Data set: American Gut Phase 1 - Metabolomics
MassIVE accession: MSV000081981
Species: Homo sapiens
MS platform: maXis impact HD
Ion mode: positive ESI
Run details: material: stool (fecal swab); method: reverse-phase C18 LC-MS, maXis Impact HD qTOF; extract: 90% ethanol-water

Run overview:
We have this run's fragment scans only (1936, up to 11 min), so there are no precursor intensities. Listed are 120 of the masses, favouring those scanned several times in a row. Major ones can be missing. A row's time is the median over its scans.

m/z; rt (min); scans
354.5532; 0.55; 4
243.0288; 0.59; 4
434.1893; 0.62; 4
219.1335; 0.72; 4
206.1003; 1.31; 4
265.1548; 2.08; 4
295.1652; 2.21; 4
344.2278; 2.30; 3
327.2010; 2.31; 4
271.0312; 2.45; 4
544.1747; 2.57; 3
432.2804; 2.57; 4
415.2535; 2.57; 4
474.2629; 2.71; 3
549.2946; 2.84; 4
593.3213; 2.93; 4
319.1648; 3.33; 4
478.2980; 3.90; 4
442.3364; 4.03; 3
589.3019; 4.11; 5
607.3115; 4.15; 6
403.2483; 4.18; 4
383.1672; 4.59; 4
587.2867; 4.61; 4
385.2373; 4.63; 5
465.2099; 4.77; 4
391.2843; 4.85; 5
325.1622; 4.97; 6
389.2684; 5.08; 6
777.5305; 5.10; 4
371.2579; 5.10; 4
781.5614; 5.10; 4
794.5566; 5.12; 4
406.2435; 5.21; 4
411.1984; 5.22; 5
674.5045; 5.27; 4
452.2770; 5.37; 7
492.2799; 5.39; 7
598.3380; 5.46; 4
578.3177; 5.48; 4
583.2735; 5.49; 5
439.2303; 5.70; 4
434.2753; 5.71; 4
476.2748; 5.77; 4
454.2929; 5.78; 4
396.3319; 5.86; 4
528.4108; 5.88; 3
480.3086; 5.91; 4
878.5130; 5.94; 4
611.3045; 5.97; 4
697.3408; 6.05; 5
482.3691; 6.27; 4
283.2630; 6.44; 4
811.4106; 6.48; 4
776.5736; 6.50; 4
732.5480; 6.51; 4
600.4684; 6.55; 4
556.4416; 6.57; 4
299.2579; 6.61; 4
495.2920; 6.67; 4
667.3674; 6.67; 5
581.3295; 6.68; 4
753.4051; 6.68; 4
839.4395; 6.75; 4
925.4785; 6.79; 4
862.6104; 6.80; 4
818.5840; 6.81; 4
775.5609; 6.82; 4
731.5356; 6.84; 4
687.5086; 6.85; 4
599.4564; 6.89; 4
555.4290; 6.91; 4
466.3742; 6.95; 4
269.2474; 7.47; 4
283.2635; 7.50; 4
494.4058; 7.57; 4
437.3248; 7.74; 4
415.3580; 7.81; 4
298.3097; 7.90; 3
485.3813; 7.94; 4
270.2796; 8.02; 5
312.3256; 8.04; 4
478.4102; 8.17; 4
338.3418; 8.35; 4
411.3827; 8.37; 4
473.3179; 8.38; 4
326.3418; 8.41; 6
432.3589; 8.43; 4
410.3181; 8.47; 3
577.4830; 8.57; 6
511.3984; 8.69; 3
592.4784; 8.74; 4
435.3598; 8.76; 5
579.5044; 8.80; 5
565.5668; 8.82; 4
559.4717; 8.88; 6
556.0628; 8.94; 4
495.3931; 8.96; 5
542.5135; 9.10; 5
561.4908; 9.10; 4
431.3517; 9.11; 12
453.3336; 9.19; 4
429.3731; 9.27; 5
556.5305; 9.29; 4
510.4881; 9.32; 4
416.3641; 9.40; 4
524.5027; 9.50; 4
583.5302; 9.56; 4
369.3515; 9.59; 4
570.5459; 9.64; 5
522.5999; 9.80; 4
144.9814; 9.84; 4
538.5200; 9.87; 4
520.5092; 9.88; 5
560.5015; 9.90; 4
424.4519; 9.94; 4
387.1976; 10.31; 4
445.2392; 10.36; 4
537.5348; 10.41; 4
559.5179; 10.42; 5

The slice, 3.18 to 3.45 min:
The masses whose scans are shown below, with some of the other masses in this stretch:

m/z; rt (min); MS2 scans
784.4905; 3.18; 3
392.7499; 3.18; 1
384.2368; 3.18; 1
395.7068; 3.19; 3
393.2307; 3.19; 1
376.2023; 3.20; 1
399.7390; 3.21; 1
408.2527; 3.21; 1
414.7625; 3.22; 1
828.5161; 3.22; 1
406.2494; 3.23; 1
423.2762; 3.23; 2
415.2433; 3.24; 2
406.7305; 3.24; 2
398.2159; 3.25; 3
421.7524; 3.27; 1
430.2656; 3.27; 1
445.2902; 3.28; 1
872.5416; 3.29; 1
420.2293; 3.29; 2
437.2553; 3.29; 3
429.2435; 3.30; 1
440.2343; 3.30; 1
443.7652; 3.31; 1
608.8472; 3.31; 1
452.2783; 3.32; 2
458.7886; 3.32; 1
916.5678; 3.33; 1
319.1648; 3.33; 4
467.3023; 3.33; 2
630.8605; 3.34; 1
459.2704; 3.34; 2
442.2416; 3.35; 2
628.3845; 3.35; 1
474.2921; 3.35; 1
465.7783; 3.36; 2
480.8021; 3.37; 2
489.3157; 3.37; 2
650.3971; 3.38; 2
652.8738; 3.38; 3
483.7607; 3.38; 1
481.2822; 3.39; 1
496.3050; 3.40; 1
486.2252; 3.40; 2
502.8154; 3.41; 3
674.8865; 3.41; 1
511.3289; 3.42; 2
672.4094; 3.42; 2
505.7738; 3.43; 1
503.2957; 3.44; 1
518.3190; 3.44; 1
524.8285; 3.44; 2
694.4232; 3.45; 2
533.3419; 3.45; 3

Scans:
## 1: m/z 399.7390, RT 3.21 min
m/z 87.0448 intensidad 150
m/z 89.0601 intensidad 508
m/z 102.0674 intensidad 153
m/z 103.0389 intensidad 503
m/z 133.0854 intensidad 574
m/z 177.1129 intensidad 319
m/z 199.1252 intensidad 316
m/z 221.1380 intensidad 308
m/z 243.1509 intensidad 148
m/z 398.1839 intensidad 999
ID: Low-mass fragments fit 103.0389 C4H7O3+, 89.0601 C4H9O2+, 87.0448 C4H7O2+. Possible markers: 89.0601 (polyethylene glycol unit). No formula scored well. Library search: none.

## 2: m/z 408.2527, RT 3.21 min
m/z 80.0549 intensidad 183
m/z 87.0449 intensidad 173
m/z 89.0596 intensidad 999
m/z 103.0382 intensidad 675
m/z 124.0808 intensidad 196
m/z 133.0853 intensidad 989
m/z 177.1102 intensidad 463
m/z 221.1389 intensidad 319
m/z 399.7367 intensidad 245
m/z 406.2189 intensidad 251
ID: Low-mass fragments fit 103.0382 C4H7O3+, 89.0596 C4H9O2+, 87.0449 C4H7O2+. Possible markers: 89.0596 (polyethylene glycol unit). No formula scored well. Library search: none.

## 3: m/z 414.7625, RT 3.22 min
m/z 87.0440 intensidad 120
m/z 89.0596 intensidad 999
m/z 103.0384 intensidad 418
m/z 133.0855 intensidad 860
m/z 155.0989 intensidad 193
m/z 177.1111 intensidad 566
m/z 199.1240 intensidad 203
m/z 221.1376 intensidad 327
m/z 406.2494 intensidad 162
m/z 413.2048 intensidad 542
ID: Low-mass fragments fit 103.0384 C4H7O3+, 89.0596 C4H9O2+, 87.0440 C4H7O2+. Possible markers: 89.0596 (polyethylene glycol unit). No formula scored well. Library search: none.

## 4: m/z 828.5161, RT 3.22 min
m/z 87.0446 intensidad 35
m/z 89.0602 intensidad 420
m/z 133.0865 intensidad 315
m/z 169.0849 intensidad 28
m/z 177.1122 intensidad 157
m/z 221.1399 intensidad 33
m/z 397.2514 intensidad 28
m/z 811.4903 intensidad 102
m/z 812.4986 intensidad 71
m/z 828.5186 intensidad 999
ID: Precursor loses NH3 to 811.4903. Peaks explained: 811.4903 C36H75O19+, 89.0602 C4H9O2+, 87.0446 C4H7O2+. [M+NH4]+ of C36H74O19; best candidate, uncertain: OCCOCCOCCOCCOCCOCCOCCOCCOCCOCCOCCOCCOCCOCCOCCOCCOCCOCCO.
Structure candidates for C36H74O19 [M+NH4]+, most likely first: OCCOCCOCCOCCOCCOCCOCCOCCOCCOCCOCCOCCOCCOCCOCCOCCOCCOCCO (61%) | not listed (39%)

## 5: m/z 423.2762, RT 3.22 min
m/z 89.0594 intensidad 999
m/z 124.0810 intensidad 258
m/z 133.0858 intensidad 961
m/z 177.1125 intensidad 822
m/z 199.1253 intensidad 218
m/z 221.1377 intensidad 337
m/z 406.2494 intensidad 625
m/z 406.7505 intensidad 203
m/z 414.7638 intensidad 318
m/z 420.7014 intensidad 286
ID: Precursor loses NH3 to 406.2494. Low-mass fragments fit 89.0594 C4H9O2+. Possible markers: 89.0594 (polyethylene glycol unit). No formula scored well. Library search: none.

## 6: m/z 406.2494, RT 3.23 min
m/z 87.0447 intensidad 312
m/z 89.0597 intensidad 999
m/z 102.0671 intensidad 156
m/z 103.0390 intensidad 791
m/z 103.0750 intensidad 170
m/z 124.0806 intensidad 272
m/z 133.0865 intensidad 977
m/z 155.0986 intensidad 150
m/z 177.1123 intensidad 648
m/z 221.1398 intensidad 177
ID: Low-mass fragments fit 103.0390 C4H7O3+, 89.0597 C4H9O2+, 87.0447 C4H7O2+. Possible markers: 89.0597 (polyethylene glycol unit). No formula scored well. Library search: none.

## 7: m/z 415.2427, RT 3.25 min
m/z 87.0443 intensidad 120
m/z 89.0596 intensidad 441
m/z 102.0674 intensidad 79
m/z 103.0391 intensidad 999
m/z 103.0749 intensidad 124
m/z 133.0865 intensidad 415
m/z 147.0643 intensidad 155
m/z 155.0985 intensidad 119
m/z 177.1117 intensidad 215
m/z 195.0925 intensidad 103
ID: Low-mass fragments fit 103.0391 C4H7O3+, 89.0596 C4H9O2+, 87.0443 C4H7O2+. Possible markers: 89.0596 (polyethylene glycol unit). No formula scored well. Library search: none.

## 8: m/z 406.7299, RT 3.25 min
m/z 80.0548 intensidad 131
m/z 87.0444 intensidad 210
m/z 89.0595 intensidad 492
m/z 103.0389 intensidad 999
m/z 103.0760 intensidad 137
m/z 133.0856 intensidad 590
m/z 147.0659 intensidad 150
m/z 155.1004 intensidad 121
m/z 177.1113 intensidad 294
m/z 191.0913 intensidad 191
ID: Low-mass fragments fit 103.0760 C5H11O2+, 103.0389 C4H7O3+, 89.0595 C4H9O2+, 87.0444 C4H7O2+. Possible markers: 89.0595 (polyethylene glycol unit). No formula scored well. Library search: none.

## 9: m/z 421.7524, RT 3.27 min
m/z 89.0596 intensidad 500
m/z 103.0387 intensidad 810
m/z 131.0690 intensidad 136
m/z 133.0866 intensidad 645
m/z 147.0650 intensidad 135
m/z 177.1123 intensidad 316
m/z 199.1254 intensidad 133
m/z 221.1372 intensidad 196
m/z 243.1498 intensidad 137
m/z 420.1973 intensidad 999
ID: Low-mass fragments fit 103.0387 C4H7O3+, 89.0596 C4H9O2+. Possible markers: 89.0596 (polyethylene glycol unit). No formula scored well. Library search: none.

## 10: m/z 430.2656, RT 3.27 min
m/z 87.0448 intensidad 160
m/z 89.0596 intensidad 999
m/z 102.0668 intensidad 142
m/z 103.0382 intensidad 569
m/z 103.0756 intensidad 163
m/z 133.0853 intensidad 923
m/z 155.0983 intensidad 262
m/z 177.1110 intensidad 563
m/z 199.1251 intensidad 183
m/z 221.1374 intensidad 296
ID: Assigned ions: 221.1374 C10H21O5+, 103.0756 C5H11O2+, 103.0382 C4H7O3+, 89.0596 C4H9O2+. Best ion formula, uncertain: C18H40NO10+.
Structure candidates for C18H36O10 [M+NH4]+, most likely first: COC(=O)CCOCCOCCOCCOCCOCCOCCOCCO (13%) | OCCOCCOCCOC=COCCOCCOCCOCCOCCO (4%) | not listed (83%)

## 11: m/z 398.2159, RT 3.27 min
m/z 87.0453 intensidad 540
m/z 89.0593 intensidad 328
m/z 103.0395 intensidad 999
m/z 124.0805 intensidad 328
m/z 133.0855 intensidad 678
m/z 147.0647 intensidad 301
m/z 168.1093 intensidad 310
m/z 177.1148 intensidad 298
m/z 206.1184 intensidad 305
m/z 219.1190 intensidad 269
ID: Reads as magnesium adduct ion (MgC16H37NO6Cl+).

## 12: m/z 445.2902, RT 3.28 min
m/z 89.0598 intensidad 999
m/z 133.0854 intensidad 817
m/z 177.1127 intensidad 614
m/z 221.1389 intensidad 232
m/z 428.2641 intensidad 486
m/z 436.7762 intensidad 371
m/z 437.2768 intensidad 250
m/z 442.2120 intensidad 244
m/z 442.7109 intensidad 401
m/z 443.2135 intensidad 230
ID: Precursor loses NH3 to 428.2641. Ranked ion formulas (unconfirmed): C22H41N2O7+, score 0.68. Assuming C22H41N2O7+: peaks explained: 428.2641 C22H38NO7+, 221.1389 C10H21O5+, 89.0598 C4H9O2+. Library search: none.

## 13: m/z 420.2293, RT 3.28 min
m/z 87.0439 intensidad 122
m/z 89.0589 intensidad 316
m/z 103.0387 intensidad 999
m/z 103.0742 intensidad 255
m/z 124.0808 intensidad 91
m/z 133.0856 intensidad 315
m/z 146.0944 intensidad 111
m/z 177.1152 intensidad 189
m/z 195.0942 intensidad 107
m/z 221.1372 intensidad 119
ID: Low-mass fragments fit 103.0387 C4H7O3+, 89.0589 C4H9O2+, 87.0439 C4H7O2+. Possible markers: 89.0589 (polyethylene glycol unit). No formula scored well. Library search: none.

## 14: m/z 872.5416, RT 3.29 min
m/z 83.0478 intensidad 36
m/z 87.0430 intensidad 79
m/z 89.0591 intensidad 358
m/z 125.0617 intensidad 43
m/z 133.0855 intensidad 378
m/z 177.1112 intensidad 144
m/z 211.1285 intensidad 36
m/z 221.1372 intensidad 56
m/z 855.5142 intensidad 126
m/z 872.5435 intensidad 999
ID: Precursor loses NH3 to 855.5142. Fragment formulas: 855.5142 C38H79O20+, 221.1372 C10H21O5+, 89.0591 C4H9O2+, 87.0430 C4H7O2+. Likely OCCOCCOCCOCCOCCOCCOCCOCCOCCOCCOCCOCCOCCOCCOCCOCCOCCOCCOCCO (C38H78O20, [M+NH4]+).
Structure candidates for C38H78O20 [M+NH4]+, most likely first: OCCOCCOCCOCCOCCOCCOCCOCCOCCOCCOCCOCCOCCOCCOCCOCCOCCOCCOCCO (72%) | not listed (28%)

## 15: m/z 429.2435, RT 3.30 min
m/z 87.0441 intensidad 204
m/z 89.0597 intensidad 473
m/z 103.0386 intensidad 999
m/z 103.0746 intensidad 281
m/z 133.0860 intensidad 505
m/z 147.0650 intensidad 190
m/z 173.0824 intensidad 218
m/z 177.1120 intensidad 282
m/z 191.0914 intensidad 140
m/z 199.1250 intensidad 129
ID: Low-mass fragments fit 103.0386 C4H7O3+, 89.0597 C4H9O2+, 87.0441 C4H7O2+. Possible markers: 89.0597 (polyethylene glycol unit). No formula scored well. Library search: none.

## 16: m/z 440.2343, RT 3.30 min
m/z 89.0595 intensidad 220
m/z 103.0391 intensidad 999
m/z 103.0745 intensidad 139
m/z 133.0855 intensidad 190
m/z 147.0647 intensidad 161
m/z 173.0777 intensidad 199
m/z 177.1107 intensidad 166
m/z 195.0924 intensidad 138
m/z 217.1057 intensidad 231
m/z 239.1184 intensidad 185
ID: Low-mass fragments fit 103.0391 C4H7O3+, 89.0595 C4H9O2+. Possible markers: 89.0595 (polyethylene glycol unit). No formula scored well. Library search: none.

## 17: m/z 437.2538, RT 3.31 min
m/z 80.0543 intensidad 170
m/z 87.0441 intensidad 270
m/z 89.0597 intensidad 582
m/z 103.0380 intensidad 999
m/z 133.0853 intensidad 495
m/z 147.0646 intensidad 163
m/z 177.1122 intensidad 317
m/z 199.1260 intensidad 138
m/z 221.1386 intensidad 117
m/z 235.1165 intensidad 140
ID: Low-mass fragments fit 103.0380 C4H7O3+, 89.0597 C4H9O2+, 87.0441 C4H7O2+. Possible markers: 89.0597 (polyethylene glycol unit). No formula scored well. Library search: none.

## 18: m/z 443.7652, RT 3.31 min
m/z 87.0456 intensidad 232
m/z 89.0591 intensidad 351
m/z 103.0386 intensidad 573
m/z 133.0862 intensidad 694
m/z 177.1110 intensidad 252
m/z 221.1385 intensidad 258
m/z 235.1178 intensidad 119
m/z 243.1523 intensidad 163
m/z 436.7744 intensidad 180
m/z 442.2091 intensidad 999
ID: Low-mass fragments fit 103.0386 C4H7O3+, 89.0591 C4H9O2+. Possible markers: 89.0591 (polyethylene glycol unit). No formula scored well. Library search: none.

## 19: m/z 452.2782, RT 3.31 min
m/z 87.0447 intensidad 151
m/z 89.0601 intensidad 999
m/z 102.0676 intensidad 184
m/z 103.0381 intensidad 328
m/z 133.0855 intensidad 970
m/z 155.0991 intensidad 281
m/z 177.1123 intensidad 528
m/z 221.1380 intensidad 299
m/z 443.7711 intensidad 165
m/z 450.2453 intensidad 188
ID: Low-mass fragments fit 103.0381 C4H7O3+, 89.0601 C4H9O2+, 87.0447 C4H7O2+. Possible markers: 89.0601 (polyethylene glycol unit). Ranked ion formulas (unconfirmed): C21H43NO7P+, score 0.23. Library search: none.

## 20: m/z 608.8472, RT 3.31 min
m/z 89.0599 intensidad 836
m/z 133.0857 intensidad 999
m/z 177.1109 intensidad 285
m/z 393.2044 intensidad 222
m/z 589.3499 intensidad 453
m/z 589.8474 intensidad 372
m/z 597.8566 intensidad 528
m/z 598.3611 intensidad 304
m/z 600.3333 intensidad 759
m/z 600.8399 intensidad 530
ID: Low-mass fragments fit 89.0599 C4H9O2+. Possible markers: 89.0599 (polyethylene glycol unit). No formula scored well. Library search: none.

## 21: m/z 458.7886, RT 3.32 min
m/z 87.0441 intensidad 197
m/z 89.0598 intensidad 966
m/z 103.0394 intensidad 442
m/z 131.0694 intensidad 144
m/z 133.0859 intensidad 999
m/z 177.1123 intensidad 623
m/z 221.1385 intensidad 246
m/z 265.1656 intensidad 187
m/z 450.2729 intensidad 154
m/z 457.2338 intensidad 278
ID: Low-mass fragments fit 103.0394 C4H7O3+, 89.0598 C4H9O2+, 87.0441 C4H7O2+. Possible markers: 89.0598 (polyethylene glycol unit). No formula scored well. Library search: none.

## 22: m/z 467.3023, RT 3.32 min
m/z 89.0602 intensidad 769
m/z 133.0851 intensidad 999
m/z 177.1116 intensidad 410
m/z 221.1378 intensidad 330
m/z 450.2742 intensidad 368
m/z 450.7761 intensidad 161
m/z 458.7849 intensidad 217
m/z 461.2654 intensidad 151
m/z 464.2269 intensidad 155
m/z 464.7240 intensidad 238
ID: Best ion formula, uncertain: C26H43O7+. This scan alone may not settle the call.

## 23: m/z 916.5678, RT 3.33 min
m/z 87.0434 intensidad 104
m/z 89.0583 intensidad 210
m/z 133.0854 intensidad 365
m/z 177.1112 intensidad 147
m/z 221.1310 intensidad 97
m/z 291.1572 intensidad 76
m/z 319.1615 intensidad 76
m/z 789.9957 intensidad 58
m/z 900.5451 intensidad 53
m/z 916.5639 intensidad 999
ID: Best ion formula, uncertain: C40H86NO21+. This scan alone may not settle the call.

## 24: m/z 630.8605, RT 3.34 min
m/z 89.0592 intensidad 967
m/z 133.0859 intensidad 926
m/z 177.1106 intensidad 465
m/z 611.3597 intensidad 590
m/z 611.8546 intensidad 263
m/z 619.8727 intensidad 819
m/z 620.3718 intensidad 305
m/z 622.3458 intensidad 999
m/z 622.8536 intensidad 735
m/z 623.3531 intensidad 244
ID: Low-mass fragments fit 89.0592 C4H9O2+. Possible markers: 89.0592 (polyethylene glycol unit). No formula scored well. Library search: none.

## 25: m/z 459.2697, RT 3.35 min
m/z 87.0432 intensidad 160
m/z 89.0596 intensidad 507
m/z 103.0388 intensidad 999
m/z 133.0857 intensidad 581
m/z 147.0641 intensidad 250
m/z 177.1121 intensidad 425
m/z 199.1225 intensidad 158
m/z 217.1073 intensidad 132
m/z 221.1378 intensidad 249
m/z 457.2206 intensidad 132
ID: Low-mass fragments fit 103.0388 C4H7O3+, 89.0596 C4H9O2+, 87.0432 C4H7O2+. Possible markers: 89.0596 (polyethylene glycol unit). No formula scored well. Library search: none.

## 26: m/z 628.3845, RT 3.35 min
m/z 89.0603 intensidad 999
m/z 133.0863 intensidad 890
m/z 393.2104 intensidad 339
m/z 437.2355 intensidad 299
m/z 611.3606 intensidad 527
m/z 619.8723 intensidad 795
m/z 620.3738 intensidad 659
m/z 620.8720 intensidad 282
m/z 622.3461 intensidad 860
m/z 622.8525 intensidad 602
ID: Low-mass fragments fit 89.0603 C4H9O2+. Possible markers: 89.0603 (polyethylene glycol unit). No formula scored well. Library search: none.

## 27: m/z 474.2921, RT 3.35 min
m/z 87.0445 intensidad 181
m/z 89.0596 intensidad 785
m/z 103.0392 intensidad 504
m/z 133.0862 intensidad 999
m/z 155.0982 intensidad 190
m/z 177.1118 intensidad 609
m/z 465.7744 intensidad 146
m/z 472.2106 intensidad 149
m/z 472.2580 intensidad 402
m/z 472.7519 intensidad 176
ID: Fragment formulas: 103.0392 C4H7O3+, 89.0596 C4H9O2+. Best ion formula, uncertain: C20H44NO11+.

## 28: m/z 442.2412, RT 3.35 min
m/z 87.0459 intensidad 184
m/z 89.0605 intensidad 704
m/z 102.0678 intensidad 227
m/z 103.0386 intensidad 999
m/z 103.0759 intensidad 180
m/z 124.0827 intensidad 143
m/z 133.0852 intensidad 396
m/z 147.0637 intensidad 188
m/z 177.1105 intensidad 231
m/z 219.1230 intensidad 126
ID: Low-mass fragments fit 103.0759 C5H11O2+, 103.0386 C4H7O3+, 89.0605 C4H9O2+. Possible markers: 89.0605 (polyethylene glycol unit). No formula scored well. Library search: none.

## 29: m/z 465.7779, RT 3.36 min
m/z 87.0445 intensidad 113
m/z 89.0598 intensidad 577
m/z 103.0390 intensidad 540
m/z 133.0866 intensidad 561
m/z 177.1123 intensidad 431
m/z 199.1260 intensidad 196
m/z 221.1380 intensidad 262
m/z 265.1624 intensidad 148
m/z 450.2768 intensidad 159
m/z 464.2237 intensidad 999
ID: Low-mass fragments fit 103.0390 C4H7O3+, 89.0598 C4H9O2+, 87.0445 C4H7O2+. Possible markers: 89.0598 (polyethylene glycol unit). No formula scored well. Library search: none.

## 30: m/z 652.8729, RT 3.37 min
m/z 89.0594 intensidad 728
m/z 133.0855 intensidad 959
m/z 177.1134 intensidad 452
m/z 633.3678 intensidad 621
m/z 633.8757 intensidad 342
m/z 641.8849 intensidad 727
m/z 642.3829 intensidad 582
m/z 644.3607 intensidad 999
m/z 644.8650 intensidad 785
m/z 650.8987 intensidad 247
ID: Low-mass fragments fit 89.0594 C4H9O2+. Possible markers: 89.0594 (polyethylene glycol unit). No formula scored well. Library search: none.

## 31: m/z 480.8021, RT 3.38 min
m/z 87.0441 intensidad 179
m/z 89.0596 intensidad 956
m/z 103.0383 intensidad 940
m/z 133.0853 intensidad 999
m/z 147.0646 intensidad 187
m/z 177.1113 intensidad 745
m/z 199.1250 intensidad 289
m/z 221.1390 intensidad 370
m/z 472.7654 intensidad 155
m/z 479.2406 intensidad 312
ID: Low-mass fragments fit 103.0383 C4H7O3+, 89.0596 C4H9O2+, 87.0441 C4H7O2+. Possible markers: 89.0596 (polyethylene glycol unit). No formula scored well. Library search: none.

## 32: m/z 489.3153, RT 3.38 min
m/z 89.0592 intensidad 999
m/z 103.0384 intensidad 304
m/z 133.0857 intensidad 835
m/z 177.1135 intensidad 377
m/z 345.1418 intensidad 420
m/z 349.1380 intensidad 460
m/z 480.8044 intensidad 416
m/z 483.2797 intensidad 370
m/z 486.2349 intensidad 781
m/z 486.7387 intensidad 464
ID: Low-mass fragments fit 103.0384 C4H7O3+, 89.0592 C4H9O2+. Possible markers: 89.0592 (polyethylene glycol unit). No formula scored well. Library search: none.

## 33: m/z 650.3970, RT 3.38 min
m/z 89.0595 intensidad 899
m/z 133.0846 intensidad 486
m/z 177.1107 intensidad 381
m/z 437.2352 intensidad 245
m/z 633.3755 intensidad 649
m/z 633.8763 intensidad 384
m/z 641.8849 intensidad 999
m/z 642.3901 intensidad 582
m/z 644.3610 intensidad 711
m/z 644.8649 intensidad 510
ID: The ion is C28H60NO15+. This scan alone may not settle the call.

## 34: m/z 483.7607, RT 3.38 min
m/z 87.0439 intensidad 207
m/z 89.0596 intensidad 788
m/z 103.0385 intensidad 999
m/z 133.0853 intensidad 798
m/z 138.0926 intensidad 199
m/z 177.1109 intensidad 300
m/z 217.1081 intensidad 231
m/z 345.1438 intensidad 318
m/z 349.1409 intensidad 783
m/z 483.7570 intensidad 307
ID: Low-mass fragments fit 103.0385 C4H7O3+, 89.0596 C4H9O2+, 87.0439 C4H7O2+. Possible markers: 89.0596 (polyethylene glycol unit). No formula scored well. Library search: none.

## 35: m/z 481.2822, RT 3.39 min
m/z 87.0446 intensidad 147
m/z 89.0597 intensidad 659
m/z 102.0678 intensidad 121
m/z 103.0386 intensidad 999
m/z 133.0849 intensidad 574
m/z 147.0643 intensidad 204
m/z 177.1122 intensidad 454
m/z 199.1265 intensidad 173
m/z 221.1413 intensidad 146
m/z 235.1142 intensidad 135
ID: Best ion formula, uncertain: C26H41O8+. This scan alone may not settle the call.

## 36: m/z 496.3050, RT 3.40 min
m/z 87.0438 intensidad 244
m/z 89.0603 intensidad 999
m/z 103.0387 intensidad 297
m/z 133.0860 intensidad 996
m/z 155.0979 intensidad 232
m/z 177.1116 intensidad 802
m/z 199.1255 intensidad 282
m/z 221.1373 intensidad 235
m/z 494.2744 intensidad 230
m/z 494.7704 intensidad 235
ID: Low-mass fragments fit 103.0387 C4H7O3+, 89.0603 C4H9O2+, 87.0438 C4H7O2+. Possible markers: 89.0603 (polyethylene glycol unit). Ranked ion formulas (unconfirmed): C23H47NO8P+, score 0.36. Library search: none.

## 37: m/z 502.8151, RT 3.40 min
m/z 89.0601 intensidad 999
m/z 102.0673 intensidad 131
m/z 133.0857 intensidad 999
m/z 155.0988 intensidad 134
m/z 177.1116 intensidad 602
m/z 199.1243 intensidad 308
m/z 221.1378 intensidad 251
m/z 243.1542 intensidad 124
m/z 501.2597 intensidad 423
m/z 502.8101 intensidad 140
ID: Low-mass fragments fit 89.0601 C4H9O2+. Possible markers: 89.0601 (polyethylene glycol unit). No formula scored well. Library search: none.

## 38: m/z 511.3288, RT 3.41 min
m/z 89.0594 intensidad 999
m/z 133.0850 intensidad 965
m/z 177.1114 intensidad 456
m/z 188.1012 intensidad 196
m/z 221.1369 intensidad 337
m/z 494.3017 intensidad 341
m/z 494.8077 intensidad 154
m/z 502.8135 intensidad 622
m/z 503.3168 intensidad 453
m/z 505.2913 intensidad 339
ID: Best ion formula, uncertain: C28H47O8+. This scan alone may not settle the call.

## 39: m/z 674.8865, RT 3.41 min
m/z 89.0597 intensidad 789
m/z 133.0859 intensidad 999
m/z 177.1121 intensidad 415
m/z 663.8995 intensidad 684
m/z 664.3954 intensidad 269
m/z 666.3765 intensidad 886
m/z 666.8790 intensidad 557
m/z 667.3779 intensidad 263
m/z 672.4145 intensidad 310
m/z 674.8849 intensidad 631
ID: Low-mass fragments fit 89.0597 C4H9O2+. Possible markers: 89.0597 (polyethylene glycol unit). No formula scored well. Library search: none.

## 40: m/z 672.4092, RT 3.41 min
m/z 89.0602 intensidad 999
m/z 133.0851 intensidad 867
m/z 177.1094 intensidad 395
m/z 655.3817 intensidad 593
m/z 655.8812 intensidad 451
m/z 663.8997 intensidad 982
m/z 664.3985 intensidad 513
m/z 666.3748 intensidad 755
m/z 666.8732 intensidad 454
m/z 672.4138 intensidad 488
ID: Precursor loses NH3 to 655.3817. Low-mass fragments fit 89.0602 C4H9O2+. Possible markers: 89.0602 (polyethylene glycol unit). No formula scored well. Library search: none.

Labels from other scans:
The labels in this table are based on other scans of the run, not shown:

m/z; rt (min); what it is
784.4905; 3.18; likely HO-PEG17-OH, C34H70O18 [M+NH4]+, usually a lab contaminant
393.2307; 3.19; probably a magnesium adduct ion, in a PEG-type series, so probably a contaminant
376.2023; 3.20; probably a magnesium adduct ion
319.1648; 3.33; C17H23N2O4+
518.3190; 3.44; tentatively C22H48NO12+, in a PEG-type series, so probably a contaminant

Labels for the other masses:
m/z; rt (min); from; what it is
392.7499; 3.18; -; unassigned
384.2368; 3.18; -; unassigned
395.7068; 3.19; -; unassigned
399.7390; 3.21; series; likely an ethoxylated polymer, one of a series with steps of C2H4O
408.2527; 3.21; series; likely an ethoxylated polymer, one of a series with steps of C2H4O
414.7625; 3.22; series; likely an ethoxylated polymer, one of a series with steps of C2H4O
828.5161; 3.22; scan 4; tentatively OCCOCCOCCOCCOCCOCCOCCOCCOCCOCCOCCOCCOCCOCCOCCOCCOCCOCCO, C36H74O19 [M+NH4]+, usually a lab contaminant
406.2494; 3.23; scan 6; unassigned
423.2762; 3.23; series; likely an ethoxylated polymer, one of a series with steps of C2H4O
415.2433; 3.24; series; likely an ethoxylated polymer, one of a series with steps of C2H4O
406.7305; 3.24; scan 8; unassigned
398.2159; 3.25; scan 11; probably a magnesium adduct ion
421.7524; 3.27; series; likely an ethoxylated polymer, one of a series with steps of C2H4O
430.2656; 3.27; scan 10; tentatively C18H40NO10+, in a PEG-type series, so probably a contaminant
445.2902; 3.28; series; likely an ethoxylated polymer, one of a series with steps of C2H4O
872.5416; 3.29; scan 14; likely OCCOCCOCCOCCOCCOCCOCCOCCOCCOCCOCCOCCOCCOCCOCCOCCOCCOCCOCCO, C38H78O20 [M+NH4]+, usually a lab contaminant
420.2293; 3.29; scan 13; unassigned
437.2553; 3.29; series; likely an ethoxylated polymer, one of a series with steps of C2H4O
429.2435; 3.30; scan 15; unassigned
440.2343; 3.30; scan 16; unassigned
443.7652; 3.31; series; likely an ethoxylated polymer, one of a series with steps of C2H4O
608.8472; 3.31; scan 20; unassigned
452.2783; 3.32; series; likely an ethoxylated polymer, one of a series with steps of C2H4O
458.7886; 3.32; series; likely an ethoxylated polymer, one of a series with steps of C2H4O
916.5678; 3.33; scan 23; tentatively C40H86NO21+
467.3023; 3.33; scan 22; tentatively C26H43O7+, in a PEG-type series, so probably a contaminant
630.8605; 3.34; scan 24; unassigned
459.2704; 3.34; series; likely an ethoxylated polymer, one of a series with steps of C2H4O
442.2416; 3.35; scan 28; unassigned
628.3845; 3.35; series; likely an ethoxylated polymer, one of a series with steps of C2H4O
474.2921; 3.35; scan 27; tentatively C20H44NO11+, in a PEG-type series, so probably a contaminant
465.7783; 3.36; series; likely an ethoxylated polymer, one of a series with steps of C2H4O
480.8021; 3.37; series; likely an ethoxylated polymer, one of a series with steps of C2H4O
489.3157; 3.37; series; likely an ethoxylated polymer, one of a series with steps of C2H4O
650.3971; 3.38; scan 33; probably C28H60NO15+, in a PEG-type series, so probably a contaminant
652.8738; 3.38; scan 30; unassigned
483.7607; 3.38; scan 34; unassigned
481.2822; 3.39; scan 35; tentatively C26H41O8+, in a PEG-type series, so probably a contaminant
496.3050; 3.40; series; likely an ethoxylated polymer, one of a series with steps of C2H4O
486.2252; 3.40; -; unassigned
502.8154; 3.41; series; likely an ethoxylated polymer, one of a series with steps of C2H4O
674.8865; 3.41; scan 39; unassigned
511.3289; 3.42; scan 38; tentatively C28H47O8+, in a PEG-type series, so probably a contaminant
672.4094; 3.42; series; likely an ethoxylated polymer, one of a series with steps of C2H4O
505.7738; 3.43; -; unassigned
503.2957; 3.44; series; likely an ethoxylated polymer, one of a series with steps of C2H4O
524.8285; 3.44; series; likely an ethoxylated polymer, one of a series with steps of C2H4O
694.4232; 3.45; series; likely an ethoxylated polymer, one of a series with steps of C2H4O
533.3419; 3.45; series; likely an ethoxylated polymer, one of a series with steps of C2H4O